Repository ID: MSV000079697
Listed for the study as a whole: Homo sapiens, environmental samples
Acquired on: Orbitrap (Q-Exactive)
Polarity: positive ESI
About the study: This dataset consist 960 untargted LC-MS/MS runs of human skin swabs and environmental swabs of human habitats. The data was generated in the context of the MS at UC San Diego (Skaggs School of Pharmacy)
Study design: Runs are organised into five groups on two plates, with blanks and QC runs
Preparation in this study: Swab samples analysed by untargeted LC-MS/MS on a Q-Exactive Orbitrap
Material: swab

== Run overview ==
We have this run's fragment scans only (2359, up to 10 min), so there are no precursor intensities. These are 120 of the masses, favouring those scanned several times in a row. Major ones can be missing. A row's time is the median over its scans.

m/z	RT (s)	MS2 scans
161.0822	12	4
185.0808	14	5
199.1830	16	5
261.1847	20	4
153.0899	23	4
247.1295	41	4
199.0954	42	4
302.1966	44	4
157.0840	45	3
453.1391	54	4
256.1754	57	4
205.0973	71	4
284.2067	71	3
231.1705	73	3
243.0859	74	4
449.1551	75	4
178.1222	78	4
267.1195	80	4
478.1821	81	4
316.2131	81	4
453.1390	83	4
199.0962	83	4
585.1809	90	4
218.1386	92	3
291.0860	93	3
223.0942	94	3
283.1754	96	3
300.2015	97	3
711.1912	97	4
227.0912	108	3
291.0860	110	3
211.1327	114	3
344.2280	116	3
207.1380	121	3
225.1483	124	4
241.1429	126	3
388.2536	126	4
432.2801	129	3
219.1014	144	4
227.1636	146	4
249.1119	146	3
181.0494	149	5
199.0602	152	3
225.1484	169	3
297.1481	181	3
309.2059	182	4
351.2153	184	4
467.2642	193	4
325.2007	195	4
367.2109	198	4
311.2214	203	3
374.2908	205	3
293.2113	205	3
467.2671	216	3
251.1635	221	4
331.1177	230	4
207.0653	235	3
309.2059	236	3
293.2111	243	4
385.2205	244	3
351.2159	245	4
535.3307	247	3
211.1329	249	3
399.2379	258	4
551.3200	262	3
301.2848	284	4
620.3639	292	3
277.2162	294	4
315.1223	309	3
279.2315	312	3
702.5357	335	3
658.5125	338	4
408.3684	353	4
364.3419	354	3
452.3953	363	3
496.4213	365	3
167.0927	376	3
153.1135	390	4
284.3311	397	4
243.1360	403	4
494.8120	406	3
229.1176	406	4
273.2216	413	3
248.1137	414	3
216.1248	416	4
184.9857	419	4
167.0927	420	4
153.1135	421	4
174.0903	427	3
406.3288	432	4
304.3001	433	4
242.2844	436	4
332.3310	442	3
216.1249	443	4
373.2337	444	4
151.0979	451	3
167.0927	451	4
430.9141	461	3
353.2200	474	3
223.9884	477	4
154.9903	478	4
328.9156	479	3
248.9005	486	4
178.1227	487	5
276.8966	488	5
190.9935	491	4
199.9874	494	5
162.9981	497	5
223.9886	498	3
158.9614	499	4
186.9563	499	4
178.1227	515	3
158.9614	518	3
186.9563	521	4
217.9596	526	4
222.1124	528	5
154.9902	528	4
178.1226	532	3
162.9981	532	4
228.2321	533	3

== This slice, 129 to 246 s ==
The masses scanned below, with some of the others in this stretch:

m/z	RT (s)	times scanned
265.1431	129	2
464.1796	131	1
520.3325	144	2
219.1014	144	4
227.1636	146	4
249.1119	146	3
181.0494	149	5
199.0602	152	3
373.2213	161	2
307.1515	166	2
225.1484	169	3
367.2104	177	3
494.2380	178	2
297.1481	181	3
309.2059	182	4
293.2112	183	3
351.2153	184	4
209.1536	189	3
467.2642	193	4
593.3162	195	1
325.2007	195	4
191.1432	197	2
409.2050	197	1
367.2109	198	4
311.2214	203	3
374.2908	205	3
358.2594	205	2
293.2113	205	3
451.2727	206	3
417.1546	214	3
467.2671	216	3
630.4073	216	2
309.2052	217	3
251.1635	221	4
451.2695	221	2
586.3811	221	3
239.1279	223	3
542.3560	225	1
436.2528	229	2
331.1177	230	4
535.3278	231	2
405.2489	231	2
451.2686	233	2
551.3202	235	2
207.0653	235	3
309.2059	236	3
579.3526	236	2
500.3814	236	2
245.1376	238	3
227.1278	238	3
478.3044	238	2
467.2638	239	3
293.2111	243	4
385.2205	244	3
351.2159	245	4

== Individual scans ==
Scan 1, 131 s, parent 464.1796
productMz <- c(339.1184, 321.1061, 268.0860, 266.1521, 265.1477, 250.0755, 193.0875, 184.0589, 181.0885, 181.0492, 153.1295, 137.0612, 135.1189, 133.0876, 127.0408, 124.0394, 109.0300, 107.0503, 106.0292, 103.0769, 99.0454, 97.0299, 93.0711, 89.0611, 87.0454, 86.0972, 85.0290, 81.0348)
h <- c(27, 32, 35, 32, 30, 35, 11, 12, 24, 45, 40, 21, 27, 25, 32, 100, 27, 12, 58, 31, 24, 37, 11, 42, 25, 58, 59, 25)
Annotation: Low-mass fragments fit 124.0394 C6H6NO2+, 86.0972 C5H12N+, 85.0290 C4H5O2+. No confident formula. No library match.

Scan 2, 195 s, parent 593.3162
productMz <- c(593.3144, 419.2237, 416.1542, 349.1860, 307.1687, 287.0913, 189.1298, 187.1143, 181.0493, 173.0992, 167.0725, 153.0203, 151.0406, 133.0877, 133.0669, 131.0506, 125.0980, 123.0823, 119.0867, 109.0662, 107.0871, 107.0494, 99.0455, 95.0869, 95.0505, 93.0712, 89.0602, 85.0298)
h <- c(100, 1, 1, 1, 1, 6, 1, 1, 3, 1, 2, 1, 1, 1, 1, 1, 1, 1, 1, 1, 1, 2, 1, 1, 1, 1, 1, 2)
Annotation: Best ion formula, uncertain: C26H50NaO13+. Another ion of the same compound would help confirm this.

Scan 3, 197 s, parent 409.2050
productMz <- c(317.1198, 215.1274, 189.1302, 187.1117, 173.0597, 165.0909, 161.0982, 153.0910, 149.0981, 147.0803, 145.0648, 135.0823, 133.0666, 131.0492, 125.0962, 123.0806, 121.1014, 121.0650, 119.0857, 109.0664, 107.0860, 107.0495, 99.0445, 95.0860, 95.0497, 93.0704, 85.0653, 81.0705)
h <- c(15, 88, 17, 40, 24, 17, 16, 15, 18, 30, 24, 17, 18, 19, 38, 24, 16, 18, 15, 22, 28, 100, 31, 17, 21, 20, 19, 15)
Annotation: Low-mass fragments fit 121.1014 C9H13+, 121.0650 C8H9O+, 119.0857 C9H11+, 107.0860 C8H11+, 107.0495 C7H7O+, 99.0445 C5H7O2+, 95.0860 C7H11+, 95.0497 C6H7O+, 93.0704 C7H9+, 85.0653 C5H9O+, 81.0705 C6H9+. No confident formula. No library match.

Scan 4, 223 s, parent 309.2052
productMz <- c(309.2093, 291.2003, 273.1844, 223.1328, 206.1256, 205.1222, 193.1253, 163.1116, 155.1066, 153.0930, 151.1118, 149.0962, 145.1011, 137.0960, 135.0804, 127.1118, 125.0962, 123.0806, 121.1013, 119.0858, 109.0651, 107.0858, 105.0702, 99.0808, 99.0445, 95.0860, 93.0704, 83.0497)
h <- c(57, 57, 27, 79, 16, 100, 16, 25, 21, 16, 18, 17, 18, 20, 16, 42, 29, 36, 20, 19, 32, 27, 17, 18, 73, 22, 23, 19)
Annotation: Precursor loses 2 H2O to 273.1844. Candidate ion formulas, none certain: C18H29O4+ 0.75. If C18H29O4+: fragment formulas: 273.1844 C18H25O2+, 223.1328 C13H19O3+, 205.1222 C13H17O2+, 163.1116 C11H15O+, 155.1066 C9H15O2+, 151.1118 C10H15O+, 149.0962 C10H13O+, 145.1011 C11H13+, 137.0960 C9H13O+, 135.0804 C9H11O+, 127.1118 C8H15O+, 121.1013 C9H13+, 119.0858 C9H11+, 109.0651 C7H9O+, 107.0858 C8H11+, 105.0702 C8H9+, 99.0808 C6H11O+, 99.0445 C5H7O2+, 95.0860 C7H11+, 93.0704 C7H9+, 83.0497 C5H7O+. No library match. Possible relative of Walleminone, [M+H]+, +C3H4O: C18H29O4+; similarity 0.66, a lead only.

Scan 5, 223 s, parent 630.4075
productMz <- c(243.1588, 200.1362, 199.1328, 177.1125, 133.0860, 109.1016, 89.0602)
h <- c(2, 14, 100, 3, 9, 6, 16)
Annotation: Best ion formula, uncertain: C29H60NO13+. (p = 0.54).
Peaks:
- 89.0602 C4H9O2+
- 109.1016 C8H13+
- 133.0860 C6H13O3+
- 199.1328 C11H19O3+

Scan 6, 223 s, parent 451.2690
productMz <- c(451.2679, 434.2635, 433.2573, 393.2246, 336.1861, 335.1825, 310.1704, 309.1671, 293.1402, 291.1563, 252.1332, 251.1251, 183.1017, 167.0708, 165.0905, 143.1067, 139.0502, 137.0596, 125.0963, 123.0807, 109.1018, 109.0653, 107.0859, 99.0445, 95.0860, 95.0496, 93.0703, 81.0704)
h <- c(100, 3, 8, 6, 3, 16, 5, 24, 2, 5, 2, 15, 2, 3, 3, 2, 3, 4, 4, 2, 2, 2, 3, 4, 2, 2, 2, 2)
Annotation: Low-mass fragments fit 139.0502 C6H7N2O2+, 109.1018 C8H13+, 109.0653 C7H9O+, 107.0859 C8H11+, 99.0445 C5H7O2+, 95.0860 C7H11+, 95.0496 C6H7O+, 93.0703 C7H9+, 81.0704 C6H9+. No confident formula. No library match.

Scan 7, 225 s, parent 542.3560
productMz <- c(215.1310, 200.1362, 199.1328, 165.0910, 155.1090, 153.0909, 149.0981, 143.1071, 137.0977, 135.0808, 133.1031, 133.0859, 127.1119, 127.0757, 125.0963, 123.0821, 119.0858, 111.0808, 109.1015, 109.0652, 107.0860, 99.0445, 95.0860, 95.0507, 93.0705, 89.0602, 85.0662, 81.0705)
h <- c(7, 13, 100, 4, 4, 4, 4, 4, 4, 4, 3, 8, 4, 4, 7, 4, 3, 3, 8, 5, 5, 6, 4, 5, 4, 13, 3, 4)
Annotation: Best ion formula, uncertain: C25H52NO11+. A better scan would help confirm this. (p = 0.66).
Peaks:
- 81.0705 C6H9+
- 89.0602 C4H9O2+
- 93.0705 C7H9+
- 99.0445 C5H7O2+
- 107.0860 C8H11+
- 109.0652 C7H9O+
- 109.1015 C8H13+
- 127.0757 C7H11O2+
- 133.0859 C6H13O3+
- 143.1071 C8H15O2+
- 153.0909 C9H13O2+
- 199.1328 C11H19O3+

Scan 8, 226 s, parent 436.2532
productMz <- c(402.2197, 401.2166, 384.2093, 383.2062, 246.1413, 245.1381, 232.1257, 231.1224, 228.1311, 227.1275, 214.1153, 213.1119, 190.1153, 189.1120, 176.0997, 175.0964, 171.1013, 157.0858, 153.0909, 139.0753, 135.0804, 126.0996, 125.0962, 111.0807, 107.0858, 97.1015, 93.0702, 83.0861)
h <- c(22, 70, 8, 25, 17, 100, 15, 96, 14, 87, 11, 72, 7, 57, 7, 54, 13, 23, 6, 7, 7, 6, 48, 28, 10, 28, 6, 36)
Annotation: Best ion formula, uncertain: C20H38NO9+.
Peaks:
- 83.0861 C6H11+
- 93.0702 C7H9+
- 97.1015 C7H13+
- 107.0858 C8H11+
- 111.0807 C7H11O+
- 135.0804 C9H11O+
- 139.0753 C8H11O2+
- 153.0909 C9H13O2+
- 157.0858 C8H13O3+
- 171.1013 C9H15O3+
- 175.0964 C8H15O4+
- 189.1120 C9H17O4+
- 213.1119 C11H17O4+
- 227.1275 C12H19O4+
- 231.1224 C11H19O5+
- 245.1381 C12H21O5+ loss of C8H17NO4
- 383.2062 C20H31O7+ loss of 2 H2O + NH3
- 401.2166 C20H33O8+ loss of H2O + NH3

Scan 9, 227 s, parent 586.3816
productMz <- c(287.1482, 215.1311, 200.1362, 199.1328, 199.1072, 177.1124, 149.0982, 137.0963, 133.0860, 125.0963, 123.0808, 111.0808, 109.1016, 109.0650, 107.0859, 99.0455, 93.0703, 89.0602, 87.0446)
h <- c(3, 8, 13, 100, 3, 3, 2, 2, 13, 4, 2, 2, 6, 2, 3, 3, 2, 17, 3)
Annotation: C27H56NO12+; most likely C27H52O12 as [M+NH4]+. No structure assigned. (p = 0.77).
Peaks:
- 89.0602 C4H9O2+
- 109.1016 C8H13+
- 133.0860 C6H13O3+
- 199.1328 C11H19O3+

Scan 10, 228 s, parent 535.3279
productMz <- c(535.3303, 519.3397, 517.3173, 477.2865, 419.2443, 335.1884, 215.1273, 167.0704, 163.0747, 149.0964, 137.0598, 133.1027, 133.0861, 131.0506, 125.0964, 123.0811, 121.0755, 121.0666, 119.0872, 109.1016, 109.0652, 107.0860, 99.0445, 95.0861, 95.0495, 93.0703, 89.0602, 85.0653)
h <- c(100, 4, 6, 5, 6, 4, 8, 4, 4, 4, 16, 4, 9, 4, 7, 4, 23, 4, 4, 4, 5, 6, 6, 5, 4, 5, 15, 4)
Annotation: Precursor loses H2O to 517.3173. Low-mass fragments fit 149.0964 C10H13O+, 133.0861 C6H13O3+, 121.0755 C7H9N2+, 109.1016 C8H13+, 109.0652 C7H9O+, 107.0860 C8H11+, 99.0445 C5H7O2+, 95.0861 C7H11+, 95.0495 C6H7O+, 93.0703 C7H9+, 89.0602 C4H9O2+, 85.0653 C5H9O+. No confident formula. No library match.

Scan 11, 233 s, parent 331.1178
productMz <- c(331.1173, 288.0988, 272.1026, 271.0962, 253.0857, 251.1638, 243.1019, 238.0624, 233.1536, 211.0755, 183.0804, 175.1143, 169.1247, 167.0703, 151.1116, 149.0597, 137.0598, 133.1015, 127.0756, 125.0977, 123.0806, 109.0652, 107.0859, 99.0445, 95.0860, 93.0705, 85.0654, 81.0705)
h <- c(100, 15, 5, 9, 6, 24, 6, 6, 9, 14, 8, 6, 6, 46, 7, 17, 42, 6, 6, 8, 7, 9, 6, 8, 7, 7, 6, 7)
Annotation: C18H19O6+; most likely C18H18O6 as [M+H]+. No structure assigned. (p = 0.79).
Peaks:
- 81.0705 C6H9+
- 85.0654 C5H9O+
- 93.0705 C7H9+
- 95.0860 C7H11+
- 99.0445 C5H7O2+
- 107.0859 C8H11+
- 109.0652 C7H9O+
- 127.0756 C7H11O2+
- 133.1015 C10H13+ loss of C8H6O6
- 137.0598 C8H9O2+ loss of C10H10O4
- 149.0597 C9H9O2+ loss of C9H10O4
- 151.1116 C10H15O+ loss of C8H4O5
- 167.0703 C9H11O3+ loss of C9H8O3
- 183.0804 C13H11O+ loss of C5H8O5
- 211.0755 C14H11O2+ loss of C4H8O4
- 238.0624 C15H10O3+•
- 243.1019 C15H15O3+ loss of C3H4O3
- 253.0857 C16H13O3+ loss of C2H6O3
- 271.0962 C16H15O4+ loss of C2H4O2
- 288.0988 C16H16O5+•
- 331.1173 precursor

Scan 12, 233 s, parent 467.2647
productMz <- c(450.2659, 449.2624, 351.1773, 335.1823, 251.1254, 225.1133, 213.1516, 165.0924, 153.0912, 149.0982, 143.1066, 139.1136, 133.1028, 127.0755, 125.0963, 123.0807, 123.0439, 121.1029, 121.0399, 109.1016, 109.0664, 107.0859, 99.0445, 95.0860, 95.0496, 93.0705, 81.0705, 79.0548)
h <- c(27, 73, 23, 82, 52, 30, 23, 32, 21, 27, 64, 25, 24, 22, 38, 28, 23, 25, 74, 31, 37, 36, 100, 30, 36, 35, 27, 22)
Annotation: Best ion formula, uncertain: C25H39O8+. A better scan would help confirm this.

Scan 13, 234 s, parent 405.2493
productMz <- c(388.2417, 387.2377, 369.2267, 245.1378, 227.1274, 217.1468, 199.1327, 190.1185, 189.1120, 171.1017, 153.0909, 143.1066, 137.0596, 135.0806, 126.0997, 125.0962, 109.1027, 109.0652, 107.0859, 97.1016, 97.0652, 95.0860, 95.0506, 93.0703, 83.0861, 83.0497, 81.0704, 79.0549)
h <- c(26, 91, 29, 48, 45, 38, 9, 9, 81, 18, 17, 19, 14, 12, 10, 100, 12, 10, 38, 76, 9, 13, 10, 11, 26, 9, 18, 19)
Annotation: Best ion formula, uncertain: C20H37O8+.
Peaks:
- 79.0549 C6H7+
- 81.0704 C6H9+
- 83.0497 C5H7O+
- 83.0861 C6H11+
- 93.0703 C7H9+
- 95.0860 C7H11+
- 97.0652 C6H9O+
- 97.1016 C7H13+
- 107.0859 C8H11+
- 109.0652 C7H9O+
- 135.0806 C9H11O+
- 137.0596 C8H9O2+
- 143.1066 C8H15O2+
- 153.0909 C9H13O2+
- 171.1017 C9H15O3+
- 189.1120 C9H17O4+
- 199.1327 C11H19O3+
- 227.1274 C12H19O4+ loss of C8H18O4
- 245.1378 C12H21O5+ loss of C8H16O3
- 369.2267 C20H33O6+ loss of 2 H2O
- 387.2377 C20H35O7+ loss of H2O

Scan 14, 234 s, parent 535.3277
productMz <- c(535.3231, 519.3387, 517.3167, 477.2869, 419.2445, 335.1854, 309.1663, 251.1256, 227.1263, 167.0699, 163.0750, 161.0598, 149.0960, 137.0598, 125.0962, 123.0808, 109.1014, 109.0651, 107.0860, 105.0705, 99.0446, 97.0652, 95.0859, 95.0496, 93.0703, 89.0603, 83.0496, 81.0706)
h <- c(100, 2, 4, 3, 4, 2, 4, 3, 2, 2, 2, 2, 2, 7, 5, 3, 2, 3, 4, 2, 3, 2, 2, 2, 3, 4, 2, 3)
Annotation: Precursor loses H2O to 517.3167. Low-mass fragments fit 109.1014 C8H13+, 109.0651 C7H9O+, 107.0860 C8H11+, 105.0705 C8H9+, 99.0446 C5H7O2+, 97.0652 C6H9O+, 95.0859 C7H11+, 95.0496 C6H7O+, 93.0703 C7H9+, 89.0603 C4H9O2+, 83.0496 C5H7O+, 81.0706 C6H9+. No confident formula. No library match.

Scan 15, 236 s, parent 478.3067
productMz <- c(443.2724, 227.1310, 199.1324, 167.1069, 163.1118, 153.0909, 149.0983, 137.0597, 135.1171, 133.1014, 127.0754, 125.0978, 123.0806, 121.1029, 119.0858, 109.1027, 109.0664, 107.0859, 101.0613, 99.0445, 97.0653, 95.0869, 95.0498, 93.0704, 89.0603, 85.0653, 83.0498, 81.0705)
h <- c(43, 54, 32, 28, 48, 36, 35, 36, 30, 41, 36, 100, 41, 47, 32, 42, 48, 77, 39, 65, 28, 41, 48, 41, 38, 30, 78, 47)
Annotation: Low-mass fragments fit 163.1118 C11H15O+, 135.1171 C10H15+, 133.1014 C10H13+, 127.0754 C7H11O2+, 119.0858 C9H11+, 107.0859 C8H11+, 99.0445 C5H7O2+, 97.0653 C6H9O+, 95.0498 C6H7O+, 93.0704 C7H9+, 89.0603 C4H9O2+, 85.0653 C5H9O+, 83.0498 C5H7O+, 81.0705 C6H9+. No confident formula. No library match.

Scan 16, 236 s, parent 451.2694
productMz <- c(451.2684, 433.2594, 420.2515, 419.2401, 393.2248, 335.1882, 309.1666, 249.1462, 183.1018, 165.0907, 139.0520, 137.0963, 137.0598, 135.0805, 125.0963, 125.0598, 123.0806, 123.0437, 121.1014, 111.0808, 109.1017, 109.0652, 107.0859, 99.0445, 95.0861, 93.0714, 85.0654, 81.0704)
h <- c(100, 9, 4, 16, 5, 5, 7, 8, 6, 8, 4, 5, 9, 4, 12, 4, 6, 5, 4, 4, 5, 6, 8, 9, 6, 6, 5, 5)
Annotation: Precursor loses H2O to 433.2594. Low-mass fragments fit 137.0963 C9H13O+, 135.0805 C9H11O+, 125.0598 C7H9O2+, 121.1014 C9H13+, 111.0808 C7H11O+, 109.1017 C8H13+, 109.0652 C7H9O+, 107.0859 C8H11+, 99.0445 C5H7O2+, 95.0861 C7H11+, 85.0654 C5H9O+, 81.0704 C6H9+. No confident formula. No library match.

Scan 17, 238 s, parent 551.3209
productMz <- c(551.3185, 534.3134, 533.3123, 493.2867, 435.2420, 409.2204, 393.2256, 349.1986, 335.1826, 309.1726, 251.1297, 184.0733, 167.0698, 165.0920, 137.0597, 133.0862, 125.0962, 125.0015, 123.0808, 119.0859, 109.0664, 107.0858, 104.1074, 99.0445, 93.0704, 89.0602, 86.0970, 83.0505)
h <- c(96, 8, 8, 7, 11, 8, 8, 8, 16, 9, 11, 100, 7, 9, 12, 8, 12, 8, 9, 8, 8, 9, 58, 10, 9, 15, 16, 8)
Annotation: Low-mass fragments fit 133.0862 C6H13O3+, 119.0859 C9H11+, 107.0858 C8H11+, 104.1074 C5H14NO+, 99.0445 C5H7O2+, 93.0704 C7H9+, 89.0602 C4H9O2+, 86.0970 C5H12N+. No confident formula. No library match.

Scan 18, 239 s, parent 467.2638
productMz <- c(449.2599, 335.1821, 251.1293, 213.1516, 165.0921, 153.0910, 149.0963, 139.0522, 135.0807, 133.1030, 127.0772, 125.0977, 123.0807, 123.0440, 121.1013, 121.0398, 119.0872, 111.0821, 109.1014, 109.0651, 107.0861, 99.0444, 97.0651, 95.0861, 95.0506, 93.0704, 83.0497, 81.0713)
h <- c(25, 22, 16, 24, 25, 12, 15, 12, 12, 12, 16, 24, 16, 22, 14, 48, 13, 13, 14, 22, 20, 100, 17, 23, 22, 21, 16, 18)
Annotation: Low-mass fragments fit 149.0963 C10H13O+, 135.0807 C9H11O+, 121.1013 C9H13+, 109.1014 C8H13+, 109.0651 C7H9O+, 107.0861 C8H11+, 99.0444 C5H7O2+, 97.0651 C6H9O+, 95.0861 C7H11+, 93.0704 C7H9+, 83.0497 C5H7O+. No confident formula. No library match.

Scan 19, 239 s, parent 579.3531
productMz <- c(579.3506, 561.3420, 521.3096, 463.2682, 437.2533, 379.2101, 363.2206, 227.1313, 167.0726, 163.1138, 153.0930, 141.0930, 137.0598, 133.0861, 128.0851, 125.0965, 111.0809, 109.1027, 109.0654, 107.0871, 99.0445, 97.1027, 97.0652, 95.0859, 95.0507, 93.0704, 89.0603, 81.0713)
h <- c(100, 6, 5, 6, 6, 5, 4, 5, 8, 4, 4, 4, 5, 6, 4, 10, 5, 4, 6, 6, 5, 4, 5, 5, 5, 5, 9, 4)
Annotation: Best ion formula, uncertain: C32H51O9+. A better scan would help confirm this.

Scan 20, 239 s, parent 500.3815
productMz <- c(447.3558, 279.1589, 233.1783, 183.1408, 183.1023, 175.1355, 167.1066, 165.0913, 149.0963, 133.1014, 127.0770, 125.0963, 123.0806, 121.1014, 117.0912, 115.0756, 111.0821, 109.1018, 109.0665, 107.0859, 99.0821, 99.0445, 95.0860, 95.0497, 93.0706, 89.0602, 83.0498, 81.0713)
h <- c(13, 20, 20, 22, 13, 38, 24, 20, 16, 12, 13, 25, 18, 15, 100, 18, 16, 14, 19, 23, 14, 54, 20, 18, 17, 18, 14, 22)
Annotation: Best ion formula, uncertain: C24H54NO9+. (p = 0.78).
Peaks:
- 83.0498 C5H7O+
- 89.0602 C4H9O2+
- 93.0706 C7H9+
- 95.0497 C6H7O+
- 95.0860 C7H11+
- 99.0445 C5H7O2+
- 107.0859 C8H11+
- 109.1018 C8H13+
- 115.0756 C6H11O2+
- 117.0912 C6H13O2+
- 121.1014 C9H13+
- 133.1014 C10H13+
- 149.0963 C10H13O+
- 165.0913 C10H13O2+
- 167.1066 C10H15O2+
- 175.1355 C12H17N+•
- 183.1023 C10H15O3+
- 233.1783 C15H23NO+•

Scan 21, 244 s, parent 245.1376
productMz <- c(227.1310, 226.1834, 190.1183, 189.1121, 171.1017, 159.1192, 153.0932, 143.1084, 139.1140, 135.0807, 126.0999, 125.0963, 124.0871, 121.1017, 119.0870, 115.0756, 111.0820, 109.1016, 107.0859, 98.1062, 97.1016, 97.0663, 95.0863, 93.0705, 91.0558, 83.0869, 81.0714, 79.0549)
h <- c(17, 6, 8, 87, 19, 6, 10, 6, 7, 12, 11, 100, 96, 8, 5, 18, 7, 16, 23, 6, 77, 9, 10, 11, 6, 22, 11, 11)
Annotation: Low-mass fragments fit 121.1017 C9H13+, 115.0756 C6H11O2+, 109.1016 C8H13+, 107.0859 C8H11+, 97.1016 C7H13+, 95.0863 C7H11+, 93.0705 C7H9+, 79.0549 C6H7+. No confident formula. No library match.

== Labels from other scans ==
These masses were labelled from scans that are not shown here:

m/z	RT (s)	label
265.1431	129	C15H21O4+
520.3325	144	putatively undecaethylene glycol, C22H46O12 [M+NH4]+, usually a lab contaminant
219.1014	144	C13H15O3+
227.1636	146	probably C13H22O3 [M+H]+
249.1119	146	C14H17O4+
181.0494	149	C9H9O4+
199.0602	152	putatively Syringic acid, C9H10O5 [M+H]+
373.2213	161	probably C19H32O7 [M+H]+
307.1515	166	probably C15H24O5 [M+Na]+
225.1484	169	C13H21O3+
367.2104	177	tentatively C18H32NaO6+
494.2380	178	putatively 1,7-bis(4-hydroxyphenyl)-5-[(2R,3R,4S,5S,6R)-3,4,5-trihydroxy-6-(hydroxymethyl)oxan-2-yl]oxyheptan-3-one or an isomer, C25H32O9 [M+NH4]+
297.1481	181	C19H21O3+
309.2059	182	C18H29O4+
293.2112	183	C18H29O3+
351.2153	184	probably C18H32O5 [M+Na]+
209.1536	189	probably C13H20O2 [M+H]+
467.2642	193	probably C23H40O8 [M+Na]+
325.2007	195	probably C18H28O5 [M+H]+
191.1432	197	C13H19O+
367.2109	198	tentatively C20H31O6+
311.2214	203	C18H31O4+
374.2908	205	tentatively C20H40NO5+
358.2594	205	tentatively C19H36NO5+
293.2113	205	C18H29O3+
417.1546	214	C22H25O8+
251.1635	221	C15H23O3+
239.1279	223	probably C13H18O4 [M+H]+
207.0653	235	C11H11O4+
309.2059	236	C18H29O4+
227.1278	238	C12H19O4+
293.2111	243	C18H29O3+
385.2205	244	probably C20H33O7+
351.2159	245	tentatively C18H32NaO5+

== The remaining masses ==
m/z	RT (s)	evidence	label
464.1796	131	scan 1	no label
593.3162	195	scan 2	tentatively C26H50NaO13+
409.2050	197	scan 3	no label
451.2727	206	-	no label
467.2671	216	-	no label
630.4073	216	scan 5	tentatively C29H60NO13+, in a PEG-type series, so probably a contaminant
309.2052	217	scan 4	no label
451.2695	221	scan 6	no label
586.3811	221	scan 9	probably C27H52O12 [M+NH4]+, in a PEG-type series, so probably a contaminant
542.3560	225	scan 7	tentatively C25H52NO11+, in a PEG-type series, so probably a contaminant
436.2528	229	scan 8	tentatively C20H38NO9+
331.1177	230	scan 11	probably C18H18O6 [M+H]+
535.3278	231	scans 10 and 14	no label
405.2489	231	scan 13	tentatively C20H37O8+
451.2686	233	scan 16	no label
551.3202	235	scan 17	no label
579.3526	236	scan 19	tentatively C32H51O9+
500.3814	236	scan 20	tentatively C24H54NO9+
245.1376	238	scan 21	no label
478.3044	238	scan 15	no label
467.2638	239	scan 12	tentatively C25H39O8+